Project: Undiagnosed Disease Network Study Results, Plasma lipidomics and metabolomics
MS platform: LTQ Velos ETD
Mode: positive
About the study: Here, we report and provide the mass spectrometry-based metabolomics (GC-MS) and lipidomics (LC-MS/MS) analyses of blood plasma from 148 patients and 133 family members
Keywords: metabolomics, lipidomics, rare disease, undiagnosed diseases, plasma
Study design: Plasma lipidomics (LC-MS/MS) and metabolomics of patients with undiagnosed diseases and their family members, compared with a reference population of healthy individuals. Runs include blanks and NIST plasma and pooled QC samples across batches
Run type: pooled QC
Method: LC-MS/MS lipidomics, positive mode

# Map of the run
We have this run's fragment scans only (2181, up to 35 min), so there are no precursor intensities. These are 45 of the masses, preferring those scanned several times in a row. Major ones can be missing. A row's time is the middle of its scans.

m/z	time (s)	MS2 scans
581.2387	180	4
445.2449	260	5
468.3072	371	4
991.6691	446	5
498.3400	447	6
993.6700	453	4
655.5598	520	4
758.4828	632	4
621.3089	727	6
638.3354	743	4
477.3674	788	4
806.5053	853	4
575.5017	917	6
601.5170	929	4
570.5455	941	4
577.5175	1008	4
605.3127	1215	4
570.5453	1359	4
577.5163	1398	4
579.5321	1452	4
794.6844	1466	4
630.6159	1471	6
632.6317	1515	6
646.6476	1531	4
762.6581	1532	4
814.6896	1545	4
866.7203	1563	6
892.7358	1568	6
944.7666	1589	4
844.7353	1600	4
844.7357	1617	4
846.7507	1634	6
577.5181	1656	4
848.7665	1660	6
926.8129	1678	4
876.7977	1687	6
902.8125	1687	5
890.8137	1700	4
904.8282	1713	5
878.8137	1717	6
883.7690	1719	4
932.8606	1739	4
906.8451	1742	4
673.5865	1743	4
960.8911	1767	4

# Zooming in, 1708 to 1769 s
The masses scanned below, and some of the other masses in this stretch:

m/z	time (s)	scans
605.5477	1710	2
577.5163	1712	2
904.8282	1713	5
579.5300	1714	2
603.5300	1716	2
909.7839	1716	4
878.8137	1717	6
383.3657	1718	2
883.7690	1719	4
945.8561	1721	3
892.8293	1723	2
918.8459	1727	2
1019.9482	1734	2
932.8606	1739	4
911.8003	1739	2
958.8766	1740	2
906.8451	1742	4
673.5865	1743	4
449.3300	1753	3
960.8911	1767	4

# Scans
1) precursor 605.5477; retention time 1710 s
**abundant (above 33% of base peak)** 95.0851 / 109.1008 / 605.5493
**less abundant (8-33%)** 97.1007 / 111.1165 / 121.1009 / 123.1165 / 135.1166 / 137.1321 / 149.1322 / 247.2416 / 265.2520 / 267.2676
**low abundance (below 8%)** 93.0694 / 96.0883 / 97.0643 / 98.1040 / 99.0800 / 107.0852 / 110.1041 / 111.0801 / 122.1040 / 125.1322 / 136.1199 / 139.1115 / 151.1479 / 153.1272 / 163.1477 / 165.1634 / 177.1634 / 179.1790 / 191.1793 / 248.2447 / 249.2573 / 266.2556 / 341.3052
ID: The ion is C39H73O4+. Estimated probability 0.96.
Peak assignments:
- 605.5493: precursor
- 267.2676: C18H35O+
- 265.2520: C18H33O+
- 249.2573: C18H33+
- 247.2416: C18H31+
- 165.1634: C12H21+
- 163.1477: C12H19+
- 153.1272: C10H17O+
- 151.1479: C11H19+
- 149.1322: C11H17+
- 139.1115: C9H15O+
- 137.1321: C10H17+
- 135.1166: C10H15+
- 125.1322: C9H17+
- 123.1165: C9H15+
- 121.1009: C9H13+
- 111.1165: C8H15+
- 111.0801: C7H11O+
- 109.1008: C8H13+
- 107.0852: C8H11+
- 97.1007: C7H13+
- 95.0851: C7H11+
- 93.0694: C7H9+

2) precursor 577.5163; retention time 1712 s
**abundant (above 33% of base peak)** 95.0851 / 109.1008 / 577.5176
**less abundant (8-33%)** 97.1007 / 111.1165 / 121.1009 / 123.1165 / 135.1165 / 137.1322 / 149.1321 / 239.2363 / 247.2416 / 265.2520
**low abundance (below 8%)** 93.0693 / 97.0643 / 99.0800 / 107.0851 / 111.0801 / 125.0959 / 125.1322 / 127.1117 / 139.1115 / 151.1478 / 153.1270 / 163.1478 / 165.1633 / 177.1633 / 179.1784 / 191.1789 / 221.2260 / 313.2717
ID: The ion is C37H69O4+. Estimated probability 1.00.
Peak assignments:
- 577.5176: precursor
- 265.2520: C18H33O+
- 247.2416: C18H31+
- 239.2363: C16H31O+
- 221.2260: C16H29+
- 165.1633: C12H21+
- 163.1478: C12H19+
- 153.1270: C10H17O+
- 151.1478: C11H19+
- 149.1321: C11H17+
- 139.1115: C9H15O+
- 137.1322: C10H17+
- 135.1165: C10H15+
- 125.1322: C9H17+
- 123.1165: C9H15+
- 121.1009: C9H13+
- 111.1165: C8H15+
- 111.0801: C7H11O+
- 109.1008: C8H13+
- 107.0851: C8H11+
- 97.1007: C7H13+
- 95.0851: C7H11+
- 93.0693: C7H9+

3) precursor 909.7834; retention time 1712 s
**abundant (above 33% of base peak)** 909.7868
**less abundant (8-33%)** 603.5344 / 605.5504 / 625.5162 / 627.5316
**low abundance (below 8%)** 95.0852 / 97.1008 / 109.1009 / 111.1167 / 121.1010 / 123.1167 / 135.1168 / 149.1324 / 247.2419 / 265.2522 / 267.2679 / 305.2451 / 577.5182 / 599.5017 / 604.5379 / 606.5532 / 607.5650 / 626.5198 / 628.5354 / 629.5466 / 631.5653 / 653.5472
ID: Likely formula C57H106O6 ([M+Na]+, ion C57H106NaO6+). Estimated probability 0.96.
Peak assignments:
- 909.7868: precursor
- 653.5472: C41H74NaO4+
- 631.5653: C41H75O4+
- 625.5162: C39H70NaO4+
- 607.5650: C39H75O4+
- 605.5504: C39H73O4+
- 603.5344: C39H71O4+
- 577.5182: C37H69O4+
- 267.2679: C18H35O+
- 265.2522: C18H33O+
- 247.2419: C18H31+
- 135.1168: C10H15+
- 123.1167: C9H15+
- 121.1010: C9H13+
- 109.1009: C8H13+
- 97.1008: C7H13+
- 95.0852: C7H11+

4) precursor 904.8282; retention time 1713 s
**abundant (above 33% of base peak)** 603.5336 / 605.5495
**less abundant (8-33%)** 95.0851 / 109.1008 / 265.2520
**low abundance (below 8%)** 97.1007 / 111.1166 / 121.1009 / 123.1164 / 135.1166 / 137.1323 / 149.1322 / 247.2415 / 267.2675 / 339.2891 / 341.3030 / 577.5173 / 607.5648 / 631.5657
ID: Elutes with scan 3, and together they fit one molecule, C57H106O6, as [M+Na]+ there and [M+NH4]+ here. [M+NH4]+ of TG 54:2, C57H106O6 (rule-based lipid annotation). Only the total of carbons and double bonds is known.
Peak assignments:
- 631.5657: C41H75O4+
- 607.5648: C39H75O4+
- 605.5495: C39H73O4+
- 603.5336: C39H71O4+
- 577.5173: C37H69O4+
- 267.2675: C18H35O+
- 265.2520: C18H33O+
- 247.2415: C18H31+
- 135.1166: C10H15+
- 123.1164: C9H15+
- 121.1009: C9H13+
- 109.1008: C8H13+
- 97.1007: C7H13+
- 95.0851: C7H11+

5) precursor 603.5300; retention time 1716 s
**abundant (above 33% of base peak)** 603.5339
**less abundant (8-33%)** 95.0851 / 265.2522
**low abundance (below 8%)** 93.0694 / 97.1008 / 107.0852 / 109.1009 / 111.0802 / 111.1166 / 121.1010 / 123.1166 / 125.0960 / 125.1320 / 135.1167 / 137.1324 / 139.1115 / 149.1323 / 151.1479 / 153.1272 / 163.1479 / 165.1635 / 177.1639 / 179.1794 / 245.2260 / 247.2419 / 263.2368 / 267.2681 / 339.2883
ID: The ion is C39H71O4+. Estimated probability 1.00.
Peak assignments:
- 603.5339: precursor
- 339.2883: C21H39O3+
- 267.2681: C18H35O+
- 265.2522: C18H33O+
- 263.2368: C18H31O+
- 247.2419: C18H31+
- 245.2260: C18H29+
- 177.1639: C13H21+
- 165.1635: C12H21+
- 163.1479: C12H19+
- 153.1272: C10H17O+
- 151.1479: C11H19+
- 149.1323: C11H17+
- 139.1115: C9H15O+
- 137.1324: C10H17+
- 135.1167: C10H15+
- 125.1320: C9H17+
- 123.1166: C9H15+
- 121.1010: C9H13+
- 111.1166: C8H15+
- 111.0802: C7H11O+
- 109.1009: C8H13+
- 107.0852: C8H11+
- 97.1008: C7H13+
- 95.0851: C7H11+
- 93.0694: C7H9+

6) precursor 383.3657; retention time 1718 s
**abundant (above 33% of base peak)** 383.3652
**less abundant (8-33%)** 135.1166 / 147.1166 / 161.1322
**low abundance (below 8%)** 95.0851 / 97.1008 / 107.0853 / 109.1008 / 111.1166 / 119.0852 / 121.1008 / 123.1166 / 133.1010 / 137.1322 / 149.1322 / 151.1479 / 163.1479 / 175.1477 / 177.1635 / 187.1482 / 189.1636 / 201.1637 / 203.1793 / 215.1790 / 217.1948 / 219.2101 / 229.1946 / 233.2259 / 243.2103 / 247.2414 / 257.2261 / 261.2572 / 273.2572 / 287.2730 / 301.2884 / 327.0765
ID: The ion is C28H47+. Estimated probability 1.00.
Peak assignments:
- 383.3652: precursor
- 301.2884: C22H37+ (loss of C6H10)
- 287.2730: C21H35+ (loss of C7H12)
- 273.2572: C20H33+
- 261.2572: C19H33+
- 257.2261: C19H29+
- 247.2414: C18H31+
- 243.2103: C18H27+
- 233.2259: C17H29+
- 229.1946: C17H25+
- 219.2101: C16H27+
- 217.1948: C16H25+
- 215.1790: C16H23+
- 203.1793: C15H23+
- 201.1637: C15H21+
- 189.1636: C14H21+
- 187.1482: C14H19+
- 177.1635: C13H21+
- 175.1477: C13H19+
- 163.1479: C12H19+
- 161.1322: C12H17+
- 151.1479: C11H19+
- 149.1322: C11H17+
- 147.1166: C11H15+
- 137.1322: C10H17+
- 135.1166: C10H15+
- 133.1010: C10H13+
- 123.1166: C9H15+
- 121.1008: C9H13+
- 119.0852: C9H11+
- 111.1166: C8H15+
- 109.1008: C8H13+
- 107.0853: C8H11+
- 97.1008: C7H13+
- 95.0851: C7H11+

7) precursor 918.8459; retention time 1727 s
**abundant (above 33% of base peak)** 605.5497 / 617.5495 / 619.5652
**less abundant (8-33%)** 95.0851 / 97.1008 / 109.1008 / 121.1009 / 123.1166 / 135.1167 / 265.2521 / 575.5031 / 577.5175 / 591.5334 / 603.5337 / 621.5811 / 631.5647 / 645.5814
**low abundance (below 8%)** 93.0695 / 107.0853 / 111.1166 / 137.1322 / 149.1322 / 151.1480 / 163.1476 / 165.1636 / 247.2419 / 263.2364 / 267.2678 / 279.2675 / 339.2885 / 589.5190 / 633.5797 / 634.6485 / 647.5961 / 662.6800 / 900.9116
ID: triacylglycerol; TG 55:2; C58H108O6; [M+NH4]+. Sum composition; the individual chains are not resolved.
Peak assignments:
- 662.6800: C44H88NO2+
- 645.5814: C42H77O4+
- 634.6485: C42H84NO2+
- 631.5647: C41H75O4+
- 621.5811: C40H77O4+
- 619.5652: C40H75O4+
- 617.5495: C40H73O4+
- 605.5497: C39H73O4+
- 603.5337: C39H71O4+
- 591.5334: C38H71O4+
- 589.5190: C38H69O4+
- 577.5175: C37H69O4+
- 575.5031: C37H67O4+
- 279.2675: C19H35O+
- 265.2521: C18H33O+
- 263.2364: C18H31O+
- 247.2419: C18H31+
- 149.1322: C11H17+
- 137.1322: C10H17+
- 135.1167: C10H15+
- 123.1166: C9H15+
- 121.1009: C9H13+
- 111.1166: C8H15+
- 109.1008: C8H13+
- 97.1008: C7H13+
- 95.0851: C7H11+

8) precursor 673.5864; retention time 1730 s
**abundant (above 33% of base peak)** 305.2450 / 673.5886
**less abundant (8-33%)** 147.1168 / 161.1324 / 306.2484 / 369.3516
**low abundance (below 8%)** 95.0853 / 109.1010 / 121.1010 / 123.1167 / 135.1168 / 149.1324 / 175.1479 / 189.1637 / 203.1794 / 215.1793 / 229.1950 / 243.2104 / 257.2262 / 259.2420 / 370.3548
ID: Likely formula C45H78O2 ([M+Na]+, ion C45H78NaO2+). Estimated probability 0.97.
Peak assignments:
- 673.5886: precursor
- 369.3516: C27H45+
- 305.2450: C18H34NaO2+
- 175.1479: C13H19+
- 161.1324: C12H17+
- 149.1324: C11H17+
- 147.1168: C11H15+
- 135.1168: C10H15+
- 109.1010: C8H13+

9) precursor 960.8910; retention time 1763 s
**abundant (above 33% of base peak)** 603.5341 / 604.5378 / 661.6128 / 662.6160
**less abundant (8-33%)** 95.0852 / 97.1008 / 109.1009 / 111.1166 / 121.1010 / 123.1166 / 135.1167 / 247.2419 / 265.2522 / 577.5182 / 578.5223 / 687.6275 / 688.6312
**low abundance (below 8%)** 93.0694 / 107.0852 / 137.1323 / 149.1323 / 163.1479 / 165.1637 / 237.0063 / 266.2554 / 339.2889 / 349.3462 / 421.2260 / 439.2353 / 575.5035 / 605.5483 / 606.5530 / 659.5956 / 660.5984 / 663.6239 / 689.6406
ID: Level 3: TG 58:2 | C61H114O6 | [M+NH4]+.
Peak assignments:
- 687.6275: C45H83O4+
- 661.6128: C43H81O4+
- 659.5956: C43H79O4+
- 605.5483: C39H73O4+
- 603.5341: C39H71O4+
- 577.5182: C37H69O4+
- 339.2889: C21H39O3+
- 265.2522: C18H33O+
- 247.2419: C18H31+
- 149.1323: C11H17+
- 137.1323: C10H17+
- 135.1167: C10H15+
- 123.1166: C9H15+
- 121.1010: C9H13+
- 111.1166: C8H15+
- 109.1009: C8H13+
- 97.1008: C7H13+
- 95.0852: C7H11+

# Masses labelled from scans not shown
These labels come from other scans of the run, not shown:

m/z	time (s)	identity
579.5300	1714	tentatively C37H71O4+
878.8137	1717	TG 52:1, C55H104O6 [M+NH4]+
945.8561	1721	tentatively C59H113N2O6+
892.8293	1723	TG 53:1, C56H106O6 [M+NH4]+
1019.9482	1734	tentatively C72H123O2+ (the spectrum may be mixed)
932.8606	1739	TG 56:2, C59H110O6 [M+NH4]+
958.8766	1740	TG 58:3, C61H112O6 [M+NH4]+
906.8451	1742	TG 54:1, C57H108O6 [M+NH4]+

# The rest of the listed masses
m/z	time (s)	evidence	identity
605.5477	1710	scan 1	C39H73O4+
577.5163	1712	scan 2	C37H69O4+
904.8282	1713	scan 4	TG 54:2, C57H106O6 [M+NH4]+
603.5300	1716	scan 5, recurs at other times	C39H71O4+ (perhaps background, or a peak's tail)
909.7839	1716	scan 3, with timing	probably [M+Na]+ of the molecule that gives 904.8282 (TG 54:2)
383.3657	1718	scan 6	C28H47+
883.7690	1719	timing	probably [M+Na]+ of the molecule that gives 878.8137 (TG 52:1)
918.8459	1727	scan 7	TG 55:2, C58H108O6 [M+NH4]+
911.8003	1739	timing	probably [M+Na]+ of the molecule that gives 906.8451 (TG 54:1)
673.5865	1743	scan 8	probably C45H78O2 [M+Na]+
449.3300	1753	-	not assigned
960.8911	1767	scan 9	TG 58:2, C61H114O6 [M+NH4]+

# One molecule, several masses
- At 1713 s, 2 masses probably come from one molecule, TG 54:2 (C57H106O6): 904.8282 [M+NH4]+ and 909.7839 [M+Na]+.
- At 1717 s, 2 masses probably come from one molecule, TG 52:1 (C55H104O6): 878.8137 [M+NH4]+ and 883.7690 [M+Na]+.
- At 1742 s, 2 masses probably come from one molecule, TG 54:1 (C57H108O6): 906.8451 [M+NH4]+ and 911.8003 [M+Na]+.